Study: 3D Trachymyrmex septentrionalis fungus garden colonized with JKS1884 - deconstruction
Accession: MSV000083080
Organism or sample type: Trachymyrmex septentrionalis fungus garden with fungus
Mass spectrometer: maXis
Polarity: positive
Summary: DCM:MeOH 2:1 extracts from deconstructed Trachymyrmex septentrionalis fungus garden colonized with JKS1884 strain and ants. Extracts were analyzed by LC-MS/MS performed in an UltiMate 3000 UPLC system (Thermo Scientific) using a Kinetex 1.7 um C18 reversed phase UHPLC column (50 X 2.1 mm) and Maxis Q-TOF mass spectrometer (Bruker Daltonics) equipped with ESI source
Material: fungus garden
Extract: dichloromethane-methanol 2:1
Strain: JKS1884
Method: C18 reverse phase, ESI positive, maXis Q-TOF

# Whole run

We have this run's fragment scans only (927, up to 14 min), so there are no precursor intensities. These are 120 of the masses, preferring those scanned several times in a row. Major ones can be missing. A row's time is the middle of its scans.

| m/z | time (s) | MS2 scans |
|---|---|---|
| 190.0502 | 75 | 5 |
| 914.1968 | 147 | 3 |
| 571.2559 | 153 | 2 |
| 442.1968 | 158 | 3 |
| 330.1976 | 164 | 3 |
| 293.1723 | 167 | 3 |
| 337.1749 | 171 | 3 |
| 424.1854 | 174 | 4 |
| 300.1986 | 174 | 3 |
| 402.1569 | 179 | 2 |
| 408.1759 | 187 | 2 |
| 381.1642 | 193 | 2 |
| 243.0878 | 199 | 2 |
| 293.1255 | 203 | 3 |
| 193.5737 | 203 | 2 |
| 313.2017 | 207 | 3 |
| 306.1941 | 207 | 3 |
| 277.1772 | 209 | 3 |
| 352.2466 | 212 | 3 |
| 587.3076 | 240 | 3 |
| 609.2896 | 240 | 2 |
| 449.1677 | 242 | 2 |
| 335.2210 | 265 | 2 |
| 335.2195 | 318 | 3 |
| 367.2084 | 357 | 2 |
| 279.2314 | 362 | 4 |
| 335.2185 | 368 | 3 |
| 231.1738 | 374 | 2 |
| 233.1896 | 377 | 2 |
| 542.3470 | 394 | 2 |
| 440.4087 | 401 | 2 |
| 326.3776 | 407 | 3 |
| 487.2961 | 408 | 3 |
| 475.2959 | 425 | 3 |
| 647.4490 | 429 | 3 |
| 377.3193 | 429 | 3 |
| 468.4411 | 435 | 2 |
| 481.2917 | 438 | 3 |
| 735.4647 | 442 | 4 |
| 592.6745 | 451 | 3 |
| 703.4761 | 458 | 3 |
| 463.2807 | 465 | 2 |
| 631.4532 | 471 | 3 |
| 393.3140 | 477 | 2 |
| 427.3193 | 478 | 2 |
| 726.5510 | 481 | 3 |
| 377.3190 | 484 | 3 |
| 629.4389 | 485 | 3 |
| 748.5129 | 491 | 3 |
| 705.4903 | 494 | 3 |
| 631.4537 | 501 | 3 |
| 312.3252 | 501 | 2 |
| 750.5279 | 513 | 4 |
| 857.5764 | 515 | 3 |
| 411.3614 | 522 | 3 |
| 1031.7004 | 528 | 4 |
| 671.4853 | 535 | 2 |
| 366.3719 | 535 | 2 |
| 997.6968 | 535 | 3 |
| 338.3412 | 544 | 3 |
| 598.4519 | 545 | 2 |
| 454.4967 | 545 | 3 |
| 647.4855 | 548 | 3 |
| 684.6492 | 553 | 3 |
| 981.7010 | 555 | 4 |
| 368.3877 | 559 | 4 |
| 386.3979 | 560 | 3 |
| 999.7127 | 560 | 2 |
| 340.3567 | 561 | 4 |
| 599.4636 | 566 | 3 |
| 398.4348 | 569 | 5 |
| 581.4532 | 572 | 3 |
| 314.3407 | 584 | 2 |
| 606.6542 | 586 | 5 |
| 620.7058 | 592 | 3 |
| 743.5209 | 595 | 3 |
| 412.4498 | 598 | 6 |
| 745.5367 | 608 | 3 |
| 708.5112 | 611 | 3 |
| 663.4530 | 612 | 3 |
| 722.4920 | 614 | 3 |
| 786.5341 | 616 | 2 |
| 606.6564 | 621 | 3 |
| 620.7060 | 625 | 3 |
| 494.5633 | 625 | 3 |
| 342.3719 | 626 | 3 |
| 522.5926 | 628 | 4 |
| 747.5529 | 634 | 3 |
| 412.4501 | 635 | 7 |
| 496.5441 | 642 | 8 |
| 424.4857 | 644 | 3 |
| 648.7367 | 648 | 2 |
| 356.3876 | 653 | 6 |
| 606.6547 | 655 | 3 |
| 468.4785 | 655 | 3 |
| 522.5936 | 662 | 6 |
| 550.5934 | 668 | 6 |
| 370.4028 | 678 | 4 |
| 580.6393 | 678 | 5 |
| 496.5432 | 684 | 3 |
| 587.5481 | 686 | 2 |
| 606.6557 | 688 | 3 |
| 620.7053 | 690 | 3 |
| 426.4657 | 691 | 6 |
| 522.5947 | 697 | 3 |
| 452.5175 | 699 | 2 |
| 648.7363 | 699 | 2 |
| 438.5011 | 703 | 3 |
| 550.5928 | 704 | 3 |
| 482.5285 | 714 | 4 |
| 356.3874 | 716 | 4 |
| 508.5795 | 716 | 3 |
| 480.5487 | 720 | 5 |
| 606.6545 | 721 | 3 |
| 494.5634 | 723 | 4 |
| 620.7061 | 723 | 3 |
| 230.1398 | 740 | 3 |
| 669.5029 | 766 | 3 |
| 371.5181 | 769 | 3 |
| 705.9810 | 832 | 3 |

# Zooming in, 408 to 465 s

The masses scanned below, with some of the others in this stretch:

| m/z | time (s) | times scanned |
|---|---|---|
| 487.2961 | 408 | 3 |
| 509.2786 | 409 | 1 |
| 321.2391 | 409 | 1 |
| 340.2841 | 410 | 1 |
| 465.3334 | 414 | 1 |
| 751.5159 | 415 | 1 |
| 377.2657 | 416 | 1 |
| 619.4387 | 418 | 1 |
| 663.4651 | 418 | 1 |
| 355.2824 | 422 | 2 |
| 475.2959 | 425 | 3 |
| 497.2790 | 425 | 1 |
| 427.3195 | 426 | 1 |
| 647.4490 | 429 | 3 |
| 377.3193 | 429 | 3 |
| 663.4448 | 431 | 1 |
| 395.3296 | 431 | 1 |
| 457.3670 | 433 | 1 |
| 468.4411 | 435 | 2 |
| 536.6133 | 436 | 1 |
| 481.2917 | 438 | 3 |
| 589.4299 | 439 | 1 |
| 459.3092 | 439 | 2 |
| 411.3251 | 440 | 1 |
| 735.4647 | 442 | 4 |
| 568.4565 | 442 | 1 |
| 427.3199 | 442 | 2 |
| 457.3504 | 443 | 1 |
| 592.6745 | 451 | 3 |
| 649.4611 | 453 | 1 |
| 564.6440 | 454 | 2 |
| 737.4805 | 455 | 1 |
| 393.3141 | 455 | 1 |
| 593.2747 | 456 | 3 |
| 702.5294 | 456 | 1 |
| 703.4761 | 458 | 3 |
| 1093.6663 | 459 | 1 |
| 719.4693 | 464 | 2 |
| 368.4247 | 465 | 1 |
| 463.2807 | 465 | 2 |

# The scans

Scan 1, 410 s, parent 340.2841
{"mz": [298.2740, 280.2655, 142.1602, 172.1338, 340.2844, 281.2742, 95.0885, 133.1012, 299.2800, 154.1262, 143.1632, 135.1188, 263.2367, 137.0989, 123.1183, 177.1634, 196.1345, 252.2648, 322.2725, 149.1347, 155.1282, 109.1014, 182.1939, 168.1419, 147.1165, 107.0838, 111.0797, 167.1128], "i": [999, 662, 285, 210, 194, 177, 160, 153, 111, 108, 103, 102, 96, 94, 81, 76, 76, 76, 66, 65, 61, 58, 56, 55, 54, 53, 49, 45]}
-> Composition C20H38NO3+; not identified further.
Fragment ions:
109.1014 C8H13+
111.0797 C7H11O+
133.1012 C10H13+
142.1602 C9H20N+
147.1165 C11H15+
172.1338 C9H18NO2+
177.1634 C13H21+
196.1345 C11H18NO2+
263.2367 C18H31O+ loss of C2H7NO2
280.2655 C18H34NO+ loss of C2H4O2
298.2740 C18H36NO2+ loss of C2H2O
340.2844 C20H38NO3+ (precursor)

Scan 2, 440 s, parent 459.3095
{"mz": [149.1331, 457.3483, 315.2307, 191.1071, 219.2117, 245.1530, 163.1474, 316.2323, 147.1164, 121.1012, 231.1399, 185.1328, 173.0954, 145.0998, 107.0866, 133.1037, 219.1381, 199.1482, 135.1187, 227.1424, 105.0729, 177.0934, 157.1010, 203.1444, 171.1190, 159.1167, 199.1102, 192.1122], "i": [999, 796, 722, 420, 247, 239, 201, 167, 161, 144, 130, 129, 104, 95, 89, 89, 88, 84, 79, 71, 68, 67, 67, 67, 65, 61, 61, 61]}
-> C28H43O5+; most likely C28H42O5 as [M+H]+. No structure assigned.
Fragment ions:
107.0866 C8H11+
121.1012 C9H13+
147.1164 C11H15+
149.1331 C11H17+
157.1010 C12H13+
159.1167 C12H15+
185.1328 C14H17+
191.1071 C12H15O2+
199.1482 C15H19+
203.1444 C14H19O+
219.1381 C14H19O2+
219.2117 C16H27+
227.1424 C16H19O+
245.1530 C16H21O2+
315.2307 C21H31O2+
Ranked candidates for C28H42O5 [M+H]+:
Chaxine B, CC(C)C(C)C=CC(C)C1CCC2C(=CC(=O)OC3(C)CCC(O)CC3=O)C(=O)CCC21C 19%
other 81%

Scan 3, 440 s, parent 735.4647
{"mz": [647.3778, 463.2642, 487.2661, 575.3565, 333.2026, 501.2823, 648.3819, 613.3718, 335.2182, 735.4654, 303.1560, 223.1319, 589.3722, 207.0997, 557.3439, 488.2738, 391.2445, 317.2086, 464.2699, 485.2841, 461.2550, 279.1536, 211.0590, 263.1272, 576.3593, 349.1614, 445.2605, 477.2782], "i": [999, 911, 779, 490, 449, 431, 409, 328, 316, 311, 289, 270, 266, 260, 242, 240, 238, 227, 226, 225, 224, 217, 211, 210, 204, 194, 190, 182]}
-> Best ion formula, uncertain: C39H68NaO11+.
Fragment ions:
207.0997 C10H16NaO3+
211.0590 C8H12NaO5+
223.1319 C11H20NaO3+
303.1560 C16H24NaO4+
317.2086 C18H30NaO3+
333.2026 C18H30NaO4+
335.2182 C18H32NaO4+
349.1614 C17H26NaO6+
487.2661 C26H40NaO7+
488.2738 C26H41NaO7+•
501.2823 C27H42NaO7+
557.3439 C31H50NaO7+
575.3565 C31H52NaO8+
589.3722 C32H54NaO8+
647.3778 C34H56NaO10+ loss of C5H12O
735.4654 C39H68NaO11+ (precursor)

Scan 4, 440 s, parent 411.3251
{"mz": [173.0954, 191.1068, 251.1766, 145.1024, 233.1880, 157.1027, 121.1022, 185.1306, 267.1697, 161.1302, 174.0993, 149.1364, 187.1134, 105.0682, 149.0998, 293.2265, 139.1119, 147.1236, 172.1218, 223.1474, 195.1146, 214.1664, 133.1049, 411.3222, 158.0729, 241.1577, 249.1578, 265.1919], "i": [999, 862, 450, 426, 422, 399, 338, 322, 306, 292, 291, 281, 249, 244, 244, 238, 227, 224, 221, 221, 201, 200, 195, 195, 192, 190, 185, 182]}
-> Best ion formula, uncertain: C28H43O2+.

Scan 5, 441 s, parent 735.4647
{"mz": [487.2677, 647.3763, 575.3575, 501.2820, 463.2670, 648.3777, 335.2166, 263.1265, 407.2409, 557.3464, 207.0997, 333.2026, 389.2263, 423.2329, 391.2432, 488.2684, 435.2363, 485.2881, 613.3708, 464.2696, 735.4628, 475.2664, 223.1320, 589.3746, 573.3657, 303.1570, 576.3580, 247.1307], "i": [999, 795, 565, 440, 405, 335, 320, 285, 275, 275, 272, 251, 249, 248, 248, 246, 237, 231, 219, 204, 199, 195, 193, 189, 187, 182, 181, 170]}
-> Best ion formula, uncertain: C39H68NaO11+.
Fragment ions:
207.0997 C10H16NaO3+
247.1307 C13H20NaO3+
263.1265 C13H20NaO4+
303.1570 C16H24NaO4+
333.2026 C18H30NaO4+
391.2432 C30H31+
407.2409 C21H36NaO6+
463.2670 C24H40NaO7+
475.2664 C25H40NaO7+
485.2881 C27H42NaO6+
487.2677 C26H40NaO7+
501.2820 C27H42NaO7+
557.3464 C31H50NaO7+
573.3657 C30H53O10+
575.3575 C31H52NaO8+
589.3746 C32H54NaO8+
647.3763 C34H56NaO10+ loss of C5H12O
735.4628 C39H68NaO11+ (precursor)

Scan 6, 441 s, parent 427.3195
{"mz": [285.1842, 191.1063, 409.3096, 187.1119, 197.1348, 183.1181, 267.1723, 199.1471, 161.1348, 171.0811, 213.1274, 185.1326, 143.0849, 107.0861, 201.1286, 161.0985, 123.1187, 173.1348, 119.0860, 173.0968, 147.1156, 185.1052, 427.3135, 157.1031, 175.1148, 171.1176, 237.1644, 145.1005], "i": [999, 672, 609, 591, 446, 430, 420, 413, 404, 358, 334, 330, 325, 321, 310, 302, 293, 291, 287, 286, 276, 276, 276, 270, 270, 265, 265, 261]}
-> Composition C28H43O3+; not identified further. Likely class: Steroids and steroid derivatives.
Fragment ions:
107.0861 C8H11+
119.0860 C9H11+
143.0849 C11H11+
145.1005 C11H13+
171.0811 C12H11O+
171.1176 C13H15+
173.0968 C12H13O+
183.1181 C14H15+
185.1326 C14H17+
187.1119 C13H15O+
191.1063 C12H15O2+
201.1286 C14H17O+
213.1274 C15H17O+
237.1644 C18H21+
285.1842 C19H25O2+
409.3096 C28H41O2+ loss of H2O

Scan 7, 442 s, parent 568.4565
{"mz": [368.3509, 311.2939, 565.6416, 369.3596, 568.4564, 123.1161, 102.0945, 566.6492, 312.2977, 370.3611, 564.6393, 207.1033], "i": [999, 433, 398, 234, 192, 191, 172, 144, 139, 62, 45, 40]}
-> C33H62NO6+; most likely C33H61NO6 as [M+H]+. No structure assigned. Likely class: Fatty Acyls. This scan alone may not settle the call.
Fragment ions:
123.1161 C9H15+
311.2939 C20H39O2+
368.3509 C23H46NO2+
568.4564 C33H62NO6+ (precursor)
Ranked candidates for C33H61NO6 [M+H]+:
CCCCCCCCCCCCCCCCCC(=O)OCCN1C(C)(C)CC(OC(=O)CCC(=O)O)CC1(C)C (in silico) 20%
other 80%

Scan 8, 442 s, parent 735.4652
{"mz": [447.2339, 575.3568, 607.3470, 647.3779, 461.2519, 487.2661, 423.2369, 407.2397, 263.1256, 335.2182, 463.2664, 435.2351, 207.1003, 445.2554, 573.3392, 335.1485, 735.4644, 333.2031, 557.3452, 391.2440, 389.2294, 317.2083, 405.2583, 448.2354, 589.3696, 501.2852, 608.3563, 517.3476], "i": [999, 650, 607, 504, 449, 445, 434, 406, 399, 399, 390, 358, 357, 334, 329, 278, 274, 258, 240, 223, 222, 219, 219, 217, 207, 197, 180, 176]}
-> Ranked ion formulas (unconfirmed): C39H68NaO11+, score 0.20. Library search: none.

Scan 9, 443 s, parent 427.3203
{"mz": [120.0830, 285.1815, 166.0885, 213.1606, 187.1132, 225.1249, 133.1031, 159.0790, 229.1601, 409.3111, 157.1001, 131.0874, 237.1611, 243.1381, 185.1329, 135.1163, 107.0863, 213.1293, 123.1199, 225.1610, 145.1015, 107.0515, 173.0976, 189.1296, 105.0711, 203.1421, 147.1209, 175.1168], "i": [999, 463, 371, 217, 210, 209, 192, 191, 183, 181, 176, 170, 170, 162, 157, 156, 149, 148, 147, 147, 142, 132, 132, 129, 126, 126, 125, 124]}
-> Best ion formula, uncertain: C28H43O3+. Some main peaks are unassigned, so the spectrum may be mixed.

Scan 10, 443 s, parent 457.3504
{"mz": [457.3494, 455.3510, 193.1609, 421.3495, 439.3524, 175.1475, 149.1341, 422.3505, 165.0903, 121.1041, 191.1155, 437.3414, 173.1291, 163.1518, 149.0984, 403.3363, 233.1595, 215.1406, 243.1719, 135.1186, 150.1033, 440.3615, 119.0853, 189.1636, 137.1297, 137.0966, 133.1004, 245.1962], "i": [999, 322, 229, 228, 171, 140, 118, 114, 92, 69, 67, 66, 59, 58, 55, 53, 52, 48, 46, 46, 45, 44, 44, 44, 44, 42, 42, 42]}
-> Low-mass fragments fit 137.0966 C9H13O+, 119.0853 C9H11+. No formula scored well. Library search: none.

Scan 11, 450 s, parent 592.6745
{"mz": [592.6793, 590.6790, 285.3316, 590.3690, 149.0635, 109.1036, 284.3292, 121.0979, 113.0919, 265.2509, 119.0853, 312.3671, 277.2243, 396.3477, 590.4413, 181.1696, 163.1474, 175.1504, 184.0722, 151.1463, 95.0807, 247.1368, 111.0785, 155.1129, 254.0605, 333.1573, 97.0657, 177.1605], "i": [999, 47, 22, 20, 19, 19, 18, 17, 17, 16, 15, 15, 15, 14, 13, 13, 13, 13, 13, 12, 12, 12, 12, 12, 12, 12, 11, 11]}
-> Composition C41H86N+; not identified further. This scan alone may not settle the call.

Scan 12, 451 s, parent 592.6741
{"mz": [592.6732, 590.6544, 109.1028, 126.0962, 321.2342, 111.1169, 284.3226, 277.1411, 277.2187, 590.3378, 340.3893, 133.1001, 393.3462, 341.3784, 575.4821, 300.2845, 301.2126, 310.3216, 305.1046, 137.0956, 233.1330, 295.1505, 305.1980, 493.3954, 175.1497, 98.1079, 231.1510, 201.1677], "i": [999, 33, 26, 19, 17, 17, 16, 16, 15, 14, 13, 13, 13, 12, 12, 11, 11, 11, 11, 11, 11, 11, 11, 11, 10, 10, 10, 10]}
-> Composition C41H86N+; not identified further. This scan alone may not settle the call.

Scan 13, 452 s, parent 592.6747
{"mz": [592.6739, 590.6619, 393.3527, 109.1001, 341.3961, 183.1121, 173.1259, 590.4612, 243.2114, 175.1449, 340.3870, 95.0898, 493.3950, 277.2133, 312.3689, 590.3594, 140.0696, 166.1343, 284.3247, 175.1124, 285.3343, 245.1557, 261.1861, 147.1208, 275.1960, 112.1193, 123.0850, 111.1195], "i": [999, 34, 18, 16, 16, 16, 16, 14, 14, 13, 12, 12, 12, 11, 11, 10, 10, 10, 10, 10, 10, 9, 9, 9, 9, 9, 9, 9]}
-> Composition C41H86N+; not identified further. This scan alone may not settle the call.

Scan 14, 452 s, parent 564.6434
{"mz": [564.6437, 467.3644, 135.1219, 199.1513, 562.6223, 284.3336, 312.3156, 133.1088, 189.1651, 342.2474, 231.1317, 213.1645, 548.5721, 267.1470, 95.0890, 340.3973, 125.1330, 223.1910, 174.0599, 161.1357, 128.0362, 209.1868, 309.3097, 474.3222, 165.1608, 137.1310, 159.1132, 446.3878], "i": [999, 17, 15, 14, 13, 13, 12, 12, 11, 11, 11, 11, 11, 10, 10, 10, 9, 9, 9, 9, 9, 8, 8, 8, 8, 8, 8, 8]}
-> Best ion formula, uncertain: C39H82N+. This scan alone may not settle the call.

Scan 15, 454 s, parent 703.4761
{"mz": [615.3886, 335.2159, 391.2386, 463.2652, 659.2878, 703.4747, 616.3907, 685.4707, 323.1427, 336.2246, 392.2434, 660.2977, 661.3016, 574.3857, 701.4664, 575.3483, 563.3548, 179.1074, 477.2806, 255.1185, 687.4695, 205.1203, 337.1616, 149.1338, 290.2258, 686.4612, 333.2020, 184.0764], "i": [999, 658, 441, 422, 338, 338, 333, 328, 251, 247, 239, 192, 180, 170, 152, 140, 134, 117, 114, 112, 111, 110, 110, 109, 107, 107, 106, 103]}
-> Precursor loses H2O to 685.4707. No formula scored well. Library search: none.

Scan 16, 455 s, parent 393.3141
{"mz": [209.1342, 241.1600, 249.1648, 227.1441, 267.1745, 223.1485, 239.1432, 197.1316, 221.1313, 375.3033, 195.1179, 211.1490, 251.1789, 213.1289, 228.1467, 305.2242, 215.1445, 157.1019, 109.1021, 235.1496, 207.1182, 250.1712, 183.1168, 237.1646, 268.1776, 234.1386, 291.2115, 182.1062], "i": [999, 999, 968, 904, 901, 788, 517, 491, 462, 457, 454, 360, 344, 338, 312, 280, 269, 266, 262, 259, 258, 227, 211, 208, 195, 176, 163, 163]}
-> Best ion formula, uncertain: C28H41O+.
Fragment ions:
109.1021 C8H13+
157.1019 C12H13+
183.1168 C14H15+
195.1179 C15H15+
207.1182 C16H15+
211.1490 C16H19+
213.1289 C15H17O+
215.1445 C15H19O+
223.1485 C17H19+
227.1441 C16H19O+
235.1496 C18H19+
237.1646 C18H21+
239.1432 C17H19O+
241.1600 C17H21O+
249.1648 C19H21+
250.1712 C19H22+•
251.1789 C19H23+
267.1745 C19H23O+
291.2115 C22H27+
375.3033 C28H39+ loss of H2O

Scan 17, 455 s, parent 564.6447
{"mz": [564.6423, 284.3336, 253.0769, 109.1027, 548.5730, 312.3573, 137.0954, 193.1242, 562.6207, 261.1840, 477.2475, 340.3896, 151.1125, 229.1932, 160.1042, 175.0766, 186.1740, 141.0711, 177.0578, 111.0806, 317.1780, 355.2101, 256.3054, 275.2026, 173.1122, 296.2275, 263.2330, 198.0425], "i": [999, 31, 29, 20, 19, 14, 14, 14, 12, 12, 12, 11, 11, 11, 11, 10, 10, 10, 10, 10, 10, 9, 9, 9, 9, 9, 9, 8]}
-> Best ion formula, uncertain: C39H82N+. This scan alone may not settle the call.

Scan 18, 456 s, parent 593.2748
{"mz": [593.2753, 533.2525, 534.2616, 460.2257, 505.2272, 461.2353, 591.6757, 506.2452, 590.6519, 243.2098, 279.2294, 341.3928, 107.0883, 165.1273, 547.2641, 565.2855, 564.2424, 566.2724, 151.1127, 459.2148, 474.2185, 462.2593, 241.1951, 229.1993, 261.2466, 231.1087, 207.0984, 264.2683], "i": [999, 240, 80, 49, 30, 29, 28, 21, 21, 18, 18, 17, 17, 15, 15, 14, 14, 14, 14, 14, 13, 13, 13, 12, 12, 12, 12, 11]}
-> Best ion formula, uncertain: C32H42NaO9+. This scan alone may not settle the call.
Fragment ions:
151.1127 C10H15O+
165.1273 C11H17O+
207.0984 C10H16NaO3+
241.1951 C18H25+
279.2294 C16H32NaO2+
460.2257 C29H32O5+•
461.2353 C29H33O5+
533.2525 C30H38NaO7+ loss of C2H4O2
593.2753 C32H42NaO9+ (precursor)

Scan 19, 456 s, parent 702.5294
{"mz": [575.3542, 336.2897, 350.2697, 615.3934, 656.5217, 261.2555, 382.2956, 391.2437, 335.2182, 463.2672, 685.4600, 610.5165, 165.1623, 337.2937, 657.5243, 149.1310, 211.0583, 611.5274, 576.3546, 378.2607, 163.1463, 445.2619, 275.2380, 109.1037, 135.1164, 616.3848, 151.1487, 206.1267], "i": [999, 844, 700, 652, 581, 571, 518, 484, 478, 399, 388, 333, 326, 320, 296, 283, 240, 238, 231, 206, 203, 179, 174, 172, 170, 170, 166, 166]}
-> Low-mass fragments fit 151.1487 C11H19+, 135.1164 C10H15+. No formula scored well. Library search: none.

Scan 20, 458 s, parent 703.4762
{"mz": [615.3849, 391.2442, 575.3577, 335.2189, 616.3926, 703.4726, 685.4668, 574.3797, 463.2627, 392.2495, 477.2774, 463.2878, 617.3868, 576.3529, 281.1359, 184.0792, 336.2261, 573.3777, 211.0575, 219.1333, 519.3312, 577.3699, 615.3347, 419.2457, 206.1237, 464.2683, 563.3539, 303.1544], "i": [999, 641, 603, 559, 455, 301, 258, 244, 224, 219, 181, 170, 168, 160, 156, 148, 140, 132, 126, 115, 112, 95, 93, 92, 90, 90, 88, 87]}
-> Best ion formula, uncertain: C39H68NaO9+.
Fragment ions:
211.0575 C8H12NaO5+
281.1359 C13H22NaO5+
335.2189 C18H32NaO4+
391.2442 C21H36NaO5+
419.2457 C24H35O6+
463.2878 C21H44NaO9+
563.3539 C30H52NaO8+
573.3777 C32H54NaO7+
575.3577 C31H52NaO8+
577.3699 C31H54NaO8+
615.3849 C34H56NaO8+ loss of C5H12O
616.3926 C34H57NaO8+•
685.4668 C39H66NaO8+ loss of H2O
703.4726 C39H68NaO9+ (precursor)

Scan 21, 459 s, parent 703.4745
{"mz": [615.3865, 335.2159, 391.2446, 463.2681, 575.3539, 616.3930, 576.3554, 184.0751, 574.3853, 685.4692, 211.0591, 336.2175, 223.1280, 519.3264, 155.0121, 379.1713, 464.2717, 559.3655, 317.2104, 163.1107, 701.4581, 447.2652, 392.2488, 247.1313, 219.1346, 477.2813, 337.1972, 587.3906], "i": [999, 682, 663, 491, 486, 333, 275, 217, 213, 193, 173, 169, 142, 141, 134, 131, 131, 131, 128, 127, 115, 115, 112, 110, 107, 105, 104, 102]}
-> Best ion formula, uncertain: C39H68NaO9+.
Fragment ions:
211.0591 C8H12NaO5+
247.1313 C13H20NaO3+
337.1972 C26H25+
391.2446 C21H36NaO5+
477.2813 C25H42NaO7+
574.3853 C32H55NaO7+•
575.3539 C31H52NaO8+
587.3906 C33H56NaO7+
615.3865 C34H56NaO8+ loss of C5H12O
616.3930 C34H57NaO8+•
685.4692 C39H66NaO8+ loss of H2O

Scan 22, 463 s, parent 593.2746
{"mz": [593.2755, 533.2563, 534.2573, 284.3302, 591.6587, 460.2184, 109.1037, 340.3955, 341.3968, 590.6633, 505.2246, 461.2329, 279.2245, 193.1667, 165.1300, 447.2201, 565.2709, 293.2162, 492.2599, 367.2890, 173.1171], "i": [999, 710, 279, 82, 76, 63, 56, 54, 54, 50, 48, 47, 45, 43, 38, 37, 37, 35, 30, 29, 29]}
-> Best ion formula, uncertain: C35H37N4O5+.
Fragment ions:
173.1171 C9H17O3+
193.1667 C7H21N4O2+
447.2201 C29H27N4O+
505.2246 C31H29N4O3+ loss of C4H8O2
533.2563 C33H33N4O3+ loss of C2H4O2
593.2755 C35H37N4O5+ (precursor)

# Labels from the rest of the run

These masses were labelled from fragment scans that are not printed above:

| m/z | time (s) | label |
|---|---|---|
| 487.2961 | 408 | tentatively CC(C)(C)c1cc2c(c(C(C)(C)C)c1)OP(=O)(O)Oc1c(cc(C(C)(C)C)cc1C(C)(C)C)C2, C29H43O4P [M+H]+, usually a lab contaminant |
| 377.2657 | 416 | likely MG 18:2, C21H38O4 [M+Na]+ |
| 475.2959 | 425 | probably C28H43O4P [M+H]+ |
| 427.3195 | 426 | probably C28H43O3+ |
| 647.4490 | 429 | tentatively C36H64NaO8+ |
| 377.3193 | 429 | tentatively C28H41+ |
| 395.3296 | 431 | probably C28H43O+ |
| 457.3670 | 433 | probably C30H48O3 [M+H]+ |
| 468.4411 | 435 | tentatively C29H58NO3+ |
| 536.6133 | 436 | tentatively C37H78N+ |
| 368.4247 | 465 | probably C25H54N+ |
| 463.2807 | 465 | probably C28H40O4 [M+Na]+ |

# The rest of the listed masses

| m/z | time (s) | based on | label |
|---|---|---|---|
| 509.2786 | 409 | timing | probably [M+Na]+ of the molecule that gives 487.2961 (C29H43O4P), usually a lab contaminant |
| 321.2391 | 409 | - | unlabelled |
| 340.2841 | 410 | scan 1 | C20H38NO3+ |
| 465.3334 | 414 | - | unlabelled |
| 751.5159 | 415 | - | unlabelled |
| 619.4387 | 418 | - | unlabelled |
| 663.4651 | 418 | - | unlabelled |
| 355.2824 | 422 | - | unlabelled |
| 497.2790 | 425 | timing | probably [M+Na]+ of the molecule that gives 475.2959 (C28H43O4P) |
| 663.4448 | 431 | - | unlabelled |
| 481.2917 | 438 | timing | probably [M+Na]+ of the molecule that gives 459.3092 (C28H42O5) |
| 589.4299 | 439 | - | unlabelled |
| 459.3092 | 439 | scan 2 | probably C28H42O5 [M+H]+ |
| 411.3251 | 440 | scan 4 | tentatively C28H43O2+ |
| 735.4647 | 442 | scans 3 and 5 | tentatively C39H68NaO11+ |
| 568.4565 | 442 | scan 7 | probably C33H61NO6 [M+H]+ |
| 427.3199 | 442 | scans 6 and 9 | C28H43O3+ |
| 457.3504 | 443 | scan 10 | unlabelled |
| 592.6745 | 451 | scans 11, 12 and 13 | probably C41H86N+ |
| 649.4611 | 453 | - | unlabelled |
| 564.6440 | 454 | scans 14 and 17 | tentatively C39H82N+ |
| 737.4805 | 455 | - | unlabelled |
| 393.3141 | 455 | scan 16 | tentatively C28H41O+ |
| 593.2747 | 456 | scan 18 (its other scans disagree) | tentatively C32H42NaO9+ |
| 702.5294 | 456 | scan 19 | unlabelled |
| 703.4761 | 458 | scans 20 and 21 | tentatively C39H68NaO9+ |
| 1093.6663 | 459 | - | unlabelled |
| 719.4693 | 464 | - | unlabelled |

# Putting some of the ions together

- At 408 s, 2 masses probably come from one molecule, tentatively CC(C)(C)c1cc2c(c(C(C)(C)C)c1)OP(=O)(O)Oc1c(cc(C(C)(C)C)cc1C(C)(C)C)C2 (C29H43O4P), usually a lab contaminant: 487.2961 [M+H]+ and 509.2786 [M+Na]+.
- At 425 s, 2 masses probably come from one molecule, C28H43O4P: 475.2959 [M+H]+ and 497.2790 [M+Na]+.
- At 439 s, 2 masses probably come from one molecule, C28H42O5: 459.3092 [M+H]+ and 481.2917 [M+Na]+.